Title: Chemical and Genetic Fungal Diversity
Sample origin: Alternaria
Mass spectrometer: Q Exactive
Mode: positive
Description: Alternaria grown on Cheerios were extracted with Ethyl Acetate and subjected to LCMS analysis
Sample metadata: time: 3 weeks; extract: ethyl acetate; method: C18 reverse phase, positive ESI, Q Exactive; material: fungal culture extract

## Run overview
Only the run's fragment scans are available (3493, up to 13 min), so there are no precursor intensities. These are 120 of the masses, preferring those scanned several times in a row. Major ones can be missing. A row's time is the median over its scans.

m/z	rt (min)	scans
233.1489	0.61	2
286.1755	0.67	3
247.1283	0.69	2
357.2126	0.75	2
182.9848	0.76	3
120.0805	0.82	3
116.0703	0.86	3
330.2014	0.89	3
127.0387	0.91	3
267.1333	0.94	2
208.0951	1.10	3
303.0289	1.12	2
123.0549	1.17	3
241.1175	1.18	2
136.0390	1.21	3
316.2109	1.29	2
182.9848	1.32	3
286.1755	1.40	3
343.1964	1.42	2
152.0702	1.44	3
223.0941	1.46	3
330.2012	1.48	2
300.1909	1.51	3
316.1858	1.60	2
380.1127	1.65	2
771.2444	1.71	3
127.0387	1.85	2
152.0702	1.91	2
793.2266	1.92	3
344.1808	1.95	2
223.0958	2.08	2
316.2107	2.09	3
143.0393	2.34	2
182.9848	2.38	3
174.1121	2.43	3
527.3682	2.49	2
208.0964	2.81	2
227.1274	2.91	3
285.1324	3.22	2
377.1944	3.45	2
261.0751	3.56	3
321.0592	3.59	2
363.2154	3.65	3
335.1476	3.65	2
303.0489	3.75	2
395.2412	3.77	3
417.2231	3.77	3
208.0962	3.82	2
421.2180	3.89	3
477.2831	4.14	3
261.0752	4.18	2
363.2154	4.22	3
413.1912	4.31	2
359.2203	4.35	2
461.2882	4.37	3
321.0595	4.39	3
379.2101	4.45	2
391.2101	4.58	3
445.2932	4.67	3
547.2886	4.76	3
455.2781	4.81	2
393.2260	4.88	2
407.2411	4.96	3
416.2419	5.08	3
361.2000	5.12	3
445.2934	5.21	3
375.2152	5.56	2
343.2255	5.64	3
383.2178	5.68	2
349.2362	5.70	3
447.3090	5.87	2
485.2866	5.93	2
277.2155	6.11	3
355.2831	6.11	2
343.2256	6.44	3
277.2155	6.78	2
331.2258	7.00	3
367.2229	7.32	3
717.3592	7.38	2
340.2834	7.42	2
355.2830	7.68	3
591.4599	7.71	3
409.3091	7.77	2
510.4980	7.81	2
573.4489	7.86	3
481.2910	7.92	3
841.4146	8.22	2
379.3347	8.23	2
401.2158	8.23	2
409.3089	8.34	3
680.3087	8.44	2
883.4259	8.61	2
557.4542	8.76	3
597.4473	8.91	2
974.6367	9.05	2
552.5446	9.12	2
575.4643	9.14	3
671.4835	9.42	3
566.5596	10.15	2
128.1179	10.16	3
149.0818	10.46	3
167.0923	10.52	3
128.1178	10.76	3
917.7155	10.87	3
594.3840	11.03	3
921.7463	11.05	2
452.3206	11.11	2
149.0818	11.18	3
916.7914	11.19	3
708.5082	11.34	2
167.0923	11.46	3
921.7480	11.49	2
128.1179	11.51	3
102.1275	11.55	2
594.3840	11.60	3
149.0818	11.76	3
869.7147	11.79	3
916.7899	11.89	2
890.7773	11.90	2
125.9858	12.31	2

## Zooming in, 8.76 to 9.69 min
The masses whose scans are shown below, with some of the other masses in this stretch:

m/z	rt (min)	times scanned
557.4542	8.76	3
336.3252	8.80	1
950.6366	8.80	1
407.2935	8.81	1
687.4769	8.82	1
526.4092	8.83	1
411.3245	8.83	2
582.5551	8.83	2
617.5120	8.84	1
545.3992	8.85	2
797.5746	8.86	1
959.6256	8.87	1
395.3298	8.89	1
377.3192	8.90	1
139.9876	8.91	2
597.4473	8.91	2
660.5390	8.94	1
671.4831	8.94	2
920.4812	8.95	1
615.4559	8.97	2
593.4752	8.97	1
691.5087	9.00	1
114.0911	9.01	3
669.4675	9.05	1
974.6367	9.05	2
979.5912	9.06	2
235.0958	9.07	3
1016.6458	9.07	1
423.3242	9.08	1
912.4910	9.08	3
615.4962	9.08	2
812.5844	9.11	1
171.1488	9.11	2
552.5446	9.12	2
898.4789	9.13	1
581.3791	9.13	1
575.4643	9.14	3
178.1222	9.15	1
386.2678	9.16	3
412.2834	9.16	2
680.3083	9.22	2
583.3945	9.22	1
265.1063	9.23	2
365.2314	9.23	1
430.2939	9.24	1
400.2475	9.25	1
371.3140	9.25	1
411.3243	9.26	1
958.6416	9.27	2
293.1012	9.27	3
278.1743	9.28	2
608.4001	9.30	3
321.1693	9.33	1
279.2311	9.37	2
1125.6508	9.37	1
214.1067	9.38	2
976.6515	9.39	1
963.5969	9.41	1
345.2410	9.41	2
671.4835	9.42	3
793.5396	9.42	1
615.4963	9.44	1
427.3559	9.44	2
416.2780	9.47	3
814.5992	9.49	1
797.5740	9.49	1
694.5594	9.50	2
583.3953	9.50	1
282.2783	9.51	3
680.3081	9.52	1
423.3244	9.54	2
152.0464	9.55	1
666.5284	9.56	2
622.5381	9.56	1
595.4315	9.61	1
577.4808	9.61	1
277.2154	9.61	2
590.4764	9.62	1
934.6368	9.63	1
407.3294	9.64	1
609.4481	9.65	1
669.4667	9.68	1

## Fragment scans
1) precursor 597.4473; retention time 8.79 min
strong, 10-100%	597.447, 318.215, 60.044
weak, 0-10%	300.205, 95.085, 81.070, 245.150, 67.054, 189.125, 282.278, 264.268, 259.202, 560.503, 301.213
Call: Ion formula probably C36H62NaO5+. Another ion of the same compound would help confirm this. Estimated probability 0.66.

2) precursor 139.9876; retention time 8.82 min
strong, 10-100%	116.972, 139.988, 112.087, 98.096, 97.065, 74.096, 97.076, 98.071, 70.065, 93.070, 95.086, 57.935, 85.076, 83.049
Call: Likely inorganic or metal-containing ion. This scan alone may not settle the call. Estimated probability 0.78.

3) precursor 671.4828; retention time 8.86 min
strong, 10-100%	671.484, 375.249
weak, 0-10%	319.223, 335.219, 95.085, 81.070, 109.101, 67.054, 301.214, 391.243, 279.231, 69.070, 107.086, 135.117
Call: Fragments: 375.249 C21H36NaO4+, 335.219 C18H32NaO4+, 319.223 C18H32NaO3+. Ion formula probably C39H68NaO7+.

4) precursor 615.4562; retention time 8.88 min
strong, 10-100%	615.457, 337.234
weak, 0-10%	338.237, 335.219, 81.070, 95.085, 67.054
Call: Ion formula probably C36H64NaO6+. This scan alone may not settle the call. Estimated probability 0.74.

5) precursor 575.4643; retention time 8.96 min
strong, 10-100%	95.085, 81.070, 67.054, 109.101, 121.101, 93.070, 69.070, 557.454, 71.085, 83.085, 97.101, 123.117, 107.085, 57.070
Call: Fragments: 95.085 C7H11+, 81.070 C6H9+. Ion formula probably C36H63O5+. Estimated probability 0.86. Class: Glycerolipids.

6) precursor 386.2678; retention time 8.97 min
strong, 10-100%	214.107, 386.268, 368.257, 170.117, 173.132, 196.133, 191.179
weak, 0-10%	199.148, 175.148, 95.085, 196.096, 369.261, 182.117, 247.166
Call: Fragments: 368.257 C24H34NO2+, 196.133 C11H18NO2+, 173.132 C13H17+, 170.117 C9H16NO2+. Likely formula C24H35NO3 ([M+H]+, ion C24H36NO3+). Estimated probability 0.92.

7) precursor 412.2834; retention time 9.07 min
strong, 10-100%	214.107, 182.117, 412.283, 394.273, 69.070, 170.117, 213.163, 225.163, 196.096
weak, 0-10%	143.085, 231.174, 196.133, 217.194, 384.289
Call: Peaks explained: 394.273 C26H36NO2+, 182.117 C10H16NO2+. Composition C26H38NO3+; not identified further. Estimated probability 0.99. Class: Prenol lipids.

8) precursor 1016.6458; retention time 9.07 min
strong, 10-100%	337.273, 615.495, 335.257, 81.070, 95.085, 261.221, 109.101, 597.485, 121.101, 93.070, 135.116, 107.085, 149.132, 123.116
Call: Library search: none. No formula scored well. Fragments with one fitting formula: 121.101 C9H13+, 109.101 C8H13+, 95.085 C7H11+, 93.070 C7H9+, 81.070 C6H9+.

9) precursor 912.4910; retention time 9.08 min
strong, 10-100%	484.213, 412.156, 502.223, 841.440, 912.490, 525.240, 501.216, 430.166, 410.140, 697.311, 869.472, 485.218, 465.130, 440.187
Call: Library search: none. No formula scored well.

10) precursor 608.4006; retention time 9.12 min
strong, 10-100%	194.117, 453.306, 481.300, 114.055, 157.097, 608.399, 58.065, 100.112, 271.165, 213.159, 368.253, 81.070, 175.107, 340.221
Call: Fragments: 453.306 C23H41N4O5+, 194.117 C11H16NO2+. Likely formula C31H53N5O7 ([M+H]+, ion C31H54N5O7+). Estimated probability 0.98. Class: Peptidomimetics.
Chance of each structure for C31H53N5O7 [M+H]+:
- CCC(C)C1NC(=O)C2CCCN2C(=O)C(C(C)CC)OC(=O)CCNC(=O)C(C)N(C)C(=O)C(C(C)CC)N(C)C1=O 0.07
- CCC(C)C1N=C(O)C2CCCN2C(=O)C(CC(C)C)OC(=O)CCN=C(O)C(C)N(C)C(=O)C(C(C)CC)N(C)C1=O 0.06
- none of these 0.87

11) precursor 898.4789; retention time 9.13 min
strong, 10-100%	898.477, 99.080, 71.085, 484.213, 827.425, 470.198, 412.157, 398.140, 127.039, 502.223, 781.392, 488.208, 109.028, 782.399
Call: Ion formula probably C44H74NaO17+. What was isolated is the M+1 isotope of that ion. Estimated probability 0.73.

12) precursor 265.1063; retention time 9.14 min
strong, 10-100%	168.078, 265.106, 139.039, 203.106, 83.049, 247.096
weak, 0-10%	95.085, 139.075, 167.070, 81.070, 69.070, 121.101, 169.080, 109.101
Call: Assigned product ions: 203.106 C13H15O2+, 139.039 C7H7O3+. Composition C14H17O5+; not identified further. Estimated probability 1.00.

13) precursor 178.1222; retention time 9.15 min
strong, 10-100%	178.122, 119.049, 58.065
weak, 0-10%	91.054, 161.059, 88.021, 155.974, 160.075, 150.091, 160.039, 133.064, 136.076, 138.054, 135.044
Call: Assigned product ions: 119.049 C8H7O+, 91.054 C7H7+, 58.065 C3H8N+. Composition C11H16NO+; not identified further. Estimated probability 1.00.
Chance of each structure for C11H16NO [M]+:
- (2-formylphenyl)methyl-trimethylazanium, C[N+](C)(C)Cc1ccccc1C=O 0.16
- trimethyl(phenacyl)azanium, C[N+](C)(C)CC(=O)c1ccccc1 0.09
- (3-formylphenyl)methyl-trimethylazanium, C[N+](C)(C)Cc1cccc(C=O)c1 0.06
- none of these 0.69

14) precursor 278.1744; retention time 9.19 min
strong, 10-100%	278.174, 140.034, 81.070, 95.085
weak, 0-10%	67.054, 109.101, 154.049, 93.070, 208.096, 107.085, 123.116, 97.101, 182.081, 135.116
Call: Fragment formulas: 154.049 C7H8NO3+, 140.034 C6H6NO3+, 109.101 C8H13+, 95.085 C7H11+, 81.070 C6H9+, 67.054 C5H7+. Likely formula C16H23NO3 ([M+H]+, ion C16H24NO3+). Estimated probability 0.99.
Chance of each structure for C16H23NO3 [M+H]+:
- Cordypyridone B, C=CC1(C)CC(C)CC(C)C1c1c(O)ccn(O)c1=O 0.18
- CC1CC(C)C2c3c(ccn(O)c3=O)OC(C)C2(C)C1 0.08
- Asperpyridone A, COn1ccc2c(c1=O)C1C(C)CC(C)CC1C(C)O2 0.04
- Hypocrellutin A, CC1CC(C)C2c3c(ccn(O)c3=O)OC(C)(C1)C2C 0.04
- Methyl pyridoxatin, C=CC1CC(C)CC(C)C1c1c(O)ccn(OC)c1=O 0.03
- none of these 0.63

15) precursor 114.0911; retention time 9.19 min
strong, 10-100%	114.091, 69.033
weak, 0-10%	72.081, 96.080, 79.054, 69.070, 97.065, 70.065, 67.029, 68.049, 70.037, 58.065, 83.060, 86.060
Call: Assigned product ions: 97.065 C6H9O+, 96.080 C6H10N+, 79.054 C6H7+, 72.081 C4H10N+, 69.070 C5H9+, 69.033 C4H5O+. Composition C6H12NO+; not identified further. Estimated probability 1.00.

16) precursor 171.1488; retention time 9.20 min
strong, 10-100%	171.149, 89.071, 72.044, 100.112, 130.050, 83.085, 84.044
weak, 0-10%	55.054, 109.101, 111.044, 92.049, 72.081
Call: Peaks explained: 100.112 C6H14N+, 89.071 C3H9N2O+, 72.044 C3H6NO+. Likely formula C9H18N2O ([M+H]+, ion C9H19N2O+). Estimated probability 0.93.
Chance of each structure for C9H18N2O [M+H]+:
- 3-Cyclohexyl-1,1-dimethylurea, CN(C)C(=O)NC1CCCCC1 0.14
- none of these 0.86

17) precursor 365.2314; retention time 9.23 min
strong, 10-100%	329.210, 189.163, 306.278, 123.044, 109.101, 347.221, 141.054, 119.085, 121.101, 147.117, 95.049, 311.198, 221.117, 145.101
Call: Fragment formulas: 329.210 C21H29O3+, 189.163 C14H21+. Likely formula C21H32O5 ([M+H]+, ion C21H33O5+). Estimated probability 0.93.

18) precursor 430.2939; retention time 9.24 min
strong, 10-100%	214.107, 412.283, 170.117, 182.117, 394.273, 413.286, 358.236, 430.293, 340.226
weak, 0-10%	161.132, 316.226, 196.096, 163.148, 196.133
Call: Assigned ions: 412.283 C26H38NO3+, 214.107 C10H16NO4+, 170.117 C9H16NO2+. Level 2: C26H39NO4 | [M+H]+ | CCC(C)c1c(O)c(C(=O)C2C3C(C)CC(C)CC3C=CC2C2(C)OC2C)c(O)n1C

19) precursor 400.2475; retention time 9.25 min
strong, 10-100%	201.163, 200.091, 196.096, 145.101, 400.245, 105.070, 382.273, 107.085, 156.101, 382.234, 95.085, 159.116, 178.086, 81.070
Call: Assigned product ions: 201.163 C15H21+, 200.091 C9H14NO4+, 196.096 C10H14NO3+. Likely formula C24H33NO4 ([M+H]+, ion C24H34NO4+). Estimated probability 0.98.
Chance of each structure for C24H33NO4 [M+H]+:
- CC=CC=CC1C=CC2CC(C)CCC2C1(C)C(=O)C1C(=O)NC(C(C)O)C1=O 0.17
- CC=CC=CC1C=CC2CC(C)CCC2C1(C)C(=O)C1=C(O)C(CO)N(C)C1=O (in silico) 0.07
- none of these 0.76

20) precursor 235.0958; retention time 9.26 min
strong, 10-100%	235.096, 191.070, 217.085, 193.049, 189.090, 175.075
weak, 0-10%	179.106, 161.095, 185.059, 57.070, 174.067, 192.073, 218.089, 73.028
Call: Peaks explained: 217.085 C13H13O3+, 193.049 C10H9O4+, 191.070 C11H11O3+, 189.090 C12H13O2+. Likely formula C13H14O4 ([M+H]+, ion C13H15O4+). Estimated probability 0.82.

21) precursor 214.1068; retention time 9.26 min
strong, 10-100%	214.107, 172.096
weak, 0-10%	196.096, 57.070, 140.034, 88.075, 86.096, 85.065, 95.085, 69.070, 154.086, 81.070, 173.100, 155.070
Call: Fragment formulas: 196.096 C10H14NO3+, 172.096 C8H14NO3+. Composition C10H16NO4+; not identified further. Estimated probability 1.00.

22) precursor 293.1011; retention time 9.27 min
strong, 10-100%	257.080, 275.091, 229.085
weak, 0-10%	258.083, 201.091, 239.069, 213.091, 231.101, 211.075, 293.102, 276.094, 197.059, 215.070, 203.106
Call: Peaks explained: 275.091 C15H15O5+, 257.080 C15H13O4+, 229.085 C14H13O3+. [M+H]+ of Altenuene (C15H16O6); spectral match. C12=CC(O)C(O)CC1(C)OC(=O)c1c(O)cc(OC)cc12. Compound class: Organoheterocyclic compounds > Benzopyrans.

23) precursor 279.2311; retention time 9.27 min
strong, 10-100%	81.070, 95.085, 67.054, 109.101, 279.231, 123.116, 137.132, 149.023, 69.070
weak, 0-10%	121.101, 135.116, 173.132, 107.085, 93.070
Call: Fragment formulas: 95.085 C7H11+, 81.070 C6H9+, 67.054 C5H7+. Composition C18H31O2+; not identified further. Estimated probability 1.00. Class: Fatty Acyls.

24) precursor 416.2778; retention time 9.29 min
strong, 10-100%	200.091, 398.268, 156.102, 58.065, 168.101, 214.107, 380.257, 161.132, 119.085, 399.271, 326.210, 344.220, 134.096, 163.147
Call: Peaks explained: 398.268 C25H36NO3+, 200.091 C9H14NO4+, 168.101 C9H14NO2+, 156.102 C8H14NO2+. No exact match. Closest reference: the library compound, CCC(C)c1c(O)c(C(=O)C2C3C(C)CC(C)CC3C=CC2C2(C)OC2C)c(O)n1C ([M+H]+ 430.2952), shifted by -14.0157 (-CH2). (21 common, 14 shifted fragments) So [M+H]+ of C25H37NO4. Reads as one CH2 fewer (demethylated form or lower homolog). Treat the relationship as a lead only.

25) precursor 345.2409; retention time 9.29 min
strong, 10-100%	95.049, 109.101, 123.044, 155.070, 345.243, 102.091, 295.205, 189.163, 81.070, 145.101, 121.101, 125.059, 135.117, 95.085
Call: Assigned ions: 123.044 C7H7O2+, 109.101 C8H13+, 95.049 C6H7O+. Composition C22H33O3+; not identified further. Estimated probability 1.00. Class: Prenol lipids.
Chance of each structure for C22H32O3 [M+H]+:
- Tricycloalternarene 5b, COC1CCC2=C(CC3C(C(C)=CCC=C(C)C)CCC3(C)O2)C1=O 0.08
- Tricycloalternarene 5a, COC1CCC(=O)C2=C1OC1(C)CCC(C(C)=CCC=C(C)C)C1C2 0.06
- none of these 0.86

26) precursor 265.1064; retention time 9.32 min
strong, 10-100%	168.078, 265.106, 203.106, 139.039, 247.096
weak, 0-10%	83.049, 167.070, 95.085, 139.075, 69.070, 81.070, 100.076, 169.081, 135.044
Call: Composition C14H17O5+; not identified further. Estimated probability 1.00.

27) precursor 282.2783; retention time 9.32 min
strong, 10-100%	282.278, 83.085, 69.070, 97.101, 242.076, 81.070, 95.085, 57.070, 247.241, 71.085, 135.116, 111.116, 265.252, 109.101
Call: Fragment formulas: 83.085 C6H11+, 69.070 C5H9+. Composition C18H36NO+; not identified further. Estimated probability 0.99.

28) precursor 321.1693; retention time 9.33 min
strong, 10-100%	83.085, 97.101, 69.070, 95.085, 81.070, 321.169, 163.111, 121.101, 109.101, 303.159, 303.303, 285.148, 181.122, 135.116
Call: Peaks explained: 97.101 C7H13+, 83.085 C6H11+. Ion formula probably C18H25O5+. Estimated probability 0.63.

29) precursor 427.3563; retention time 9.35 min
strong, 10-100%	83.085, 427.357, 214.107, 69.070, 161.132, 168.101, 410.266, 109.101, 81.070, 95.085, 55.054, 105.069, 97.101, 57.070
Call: Fragments: 161.132 C12H17+, 109.101 C8H13+, 83.085 C6H11+, 69.070 C5H9+. Composition C29H47O2+; not identified further. Estimated probability 0.99. Class: Steroids and steroid derivatives.

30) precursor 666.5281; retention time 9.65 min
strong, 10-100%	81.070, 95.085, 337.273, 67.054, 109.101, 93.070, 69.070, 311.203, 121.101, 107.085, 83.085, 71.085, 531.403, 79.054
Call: Ion formula probably C39H72NO7+. This scan alone may not settle the call. Estimated probability 0.67.
Chance of each structure for C39H68O7 [M+NH4]+:
- Uvaricin, CCCCCCCCCCC(OC(C)=O)C1CCC(C2CCC(C(O)CCCCCCCCCCCCC3=CC(C)OC3=O)O2)O1 0.30
- none of these 0.70

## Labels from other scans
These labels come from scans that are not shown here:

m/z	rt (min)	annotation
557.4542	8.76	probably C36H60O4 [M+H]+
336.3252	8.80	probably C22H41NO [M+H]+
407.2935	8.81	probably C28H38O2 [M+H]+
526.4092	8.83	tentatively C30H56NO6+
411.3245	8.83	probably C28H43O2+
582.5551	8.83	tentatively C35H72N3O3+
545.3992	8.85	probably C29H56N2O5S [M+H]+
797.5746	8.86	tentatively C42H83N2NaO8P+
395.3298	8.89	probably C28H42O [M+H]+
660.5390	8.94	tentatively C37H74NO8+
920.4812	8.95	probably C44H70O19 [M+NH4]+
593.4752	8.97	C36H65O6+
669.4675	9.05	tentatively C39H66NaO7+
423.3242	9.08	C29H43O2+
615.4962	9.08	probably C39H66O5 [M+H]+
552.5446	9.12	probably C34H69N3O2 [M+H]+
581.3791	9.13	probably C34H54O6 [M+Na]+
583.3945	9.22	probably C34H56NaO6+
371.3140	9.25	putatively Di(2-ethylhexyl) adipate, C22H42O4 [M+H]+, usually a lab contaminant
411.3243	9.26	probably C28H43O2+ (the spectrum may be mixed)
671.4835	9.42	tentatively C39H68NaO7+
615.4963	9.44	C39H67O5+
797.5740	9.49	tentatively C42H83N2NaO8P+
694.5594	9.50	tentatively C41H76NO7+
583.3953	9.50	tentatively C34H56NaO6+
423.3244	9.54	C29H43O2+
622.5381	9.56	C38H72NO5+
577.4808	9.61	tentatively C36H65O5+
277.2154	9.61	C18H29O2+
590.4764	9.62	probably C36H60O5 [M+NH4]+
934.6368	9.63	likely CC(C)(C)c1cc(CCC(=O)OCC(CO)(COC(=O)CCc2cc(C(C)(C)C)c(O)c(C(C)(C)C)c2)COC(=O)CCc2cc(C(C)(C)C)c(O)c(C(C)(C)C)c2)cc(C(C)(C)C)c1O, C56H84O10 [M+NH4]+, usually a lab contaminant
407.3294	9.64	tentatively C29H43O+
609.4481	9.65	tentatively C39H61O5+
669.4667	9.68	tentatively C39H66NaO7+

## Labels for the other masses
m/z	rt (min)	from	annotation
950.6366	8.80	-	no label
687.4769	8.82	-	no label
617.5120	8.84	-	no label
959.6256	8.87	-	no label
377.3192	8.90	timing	probably [M+H-H2O]+ of the molecule that gives 395.3298 (C28H42O)
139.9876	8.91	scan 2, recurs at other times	probably an inorganic or metal-containing ion (perhaps background, or a peak's tail)
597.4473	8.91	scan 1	tentatively C36H62NaO5+
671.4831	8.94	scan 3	tentatively C39H68NaO7+
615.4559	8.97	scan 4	tentatively C36H64NaO6+
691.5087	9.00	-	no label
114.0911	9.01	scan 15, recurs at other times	C6H12NO+ (perhaps background, or a peak's tail)
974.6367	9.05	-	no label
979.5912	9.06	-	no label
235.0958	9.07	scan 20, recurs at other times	probably C13H14O4 [M+H]+ (perhaps background, or a peak's tail)
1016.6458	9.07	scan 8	no label
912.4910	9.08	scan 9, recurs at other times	no label (perhaps background, or a peak's tail)
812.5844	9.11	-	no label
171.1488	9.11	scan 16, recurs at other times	probably C9H18N2O [M+H]+ (perhaps background, or a peak's tail)
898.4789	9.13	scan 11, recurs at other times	perhaps an isotope peak of C44H74NaO17+ (perhaps background, or a peak's tail)
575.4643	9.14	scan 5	tentatively C36H63O5+
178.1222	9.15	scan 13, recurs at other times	C11H16NO+ (perhaps background, or a peak's tail)
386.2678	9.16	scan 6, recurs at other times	probably C24H35NO3 [M+H]+ (perhaps background, or a peak's tail)
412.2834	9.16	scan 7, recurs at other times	C26H38NO3+ (perhaps background, or a peak's tail)
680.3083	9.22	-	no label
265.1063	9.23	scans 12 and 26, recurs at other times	C14H17O5+ (perhaps background, or a peak's tail)
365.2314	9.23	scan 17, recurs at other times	probably C21H32O5 [M+H]+ (perhaps background, or a peak's tail)
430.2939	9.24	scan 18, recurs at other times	putatively CCC(C)c1c(O)c(C(=O)C2C3C(C)CC(C)CC3C=CC2C2(C)OC2C)c(O)n1C, C26H39NO4 [M+H]+ (perhaps background, or a peak's tail)
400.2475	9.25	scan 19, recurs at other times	probably C24H33NO4 [M+H]+ (perhaps background, or a peak's tail)
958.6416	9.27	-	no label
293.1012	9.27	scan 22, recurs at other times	putatively Altenuene, C15H16O6 [M+H]+ (perhaps background, or a peak's tail)
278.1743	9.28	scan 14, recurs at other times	probably C16H23NO3 [M+H]+ (perhaps background, or a peak's tail)
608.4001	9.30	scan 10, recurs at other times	probably C31H53N5O7 [M+H]+ (perhaps background, or a peak's tail)
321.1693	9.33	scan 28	tentatively C18H25O5+
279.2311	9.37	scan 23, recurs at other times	C18H31O2+ (perhaps background, or a peak's tail)
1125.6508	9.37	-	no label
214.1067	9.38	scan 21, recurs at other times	C10H16NO4+ (perhaps background, or a peak's tail)
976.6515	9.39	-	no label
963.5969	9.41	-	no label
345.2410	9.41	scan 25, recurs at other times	C22H33O3+ (perhaps background, or a peak's tail)
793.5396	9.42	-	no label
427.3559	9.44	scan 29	C29H47O2+
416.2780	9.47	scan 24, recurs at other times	probably C25H37NO4 [M+H]+ (perhaps background, or a peak's tail)
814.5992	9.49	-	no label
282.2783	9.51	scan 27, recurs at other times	C18H36NO+ (perhaps background, or a peak's tail)
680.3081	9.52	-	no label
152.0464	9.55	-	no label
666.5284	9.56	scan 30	tentatively C39H72NO7+
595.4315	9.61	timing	probably [M+Na]+ of the molecule that gives 590.4764 (C36H60O5)

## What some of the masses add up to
- At 8.89 min, 2 masses probably come from one molecule, C28H42O: 395.3298 [M+H]+ and 377.3192 [M+H-H2O]+.
- At 9.62 min, 2 masses probably come from one molecule, C36H60O5: 590.4764 [M+NH4]+ and 595.4315 [M+Na]+.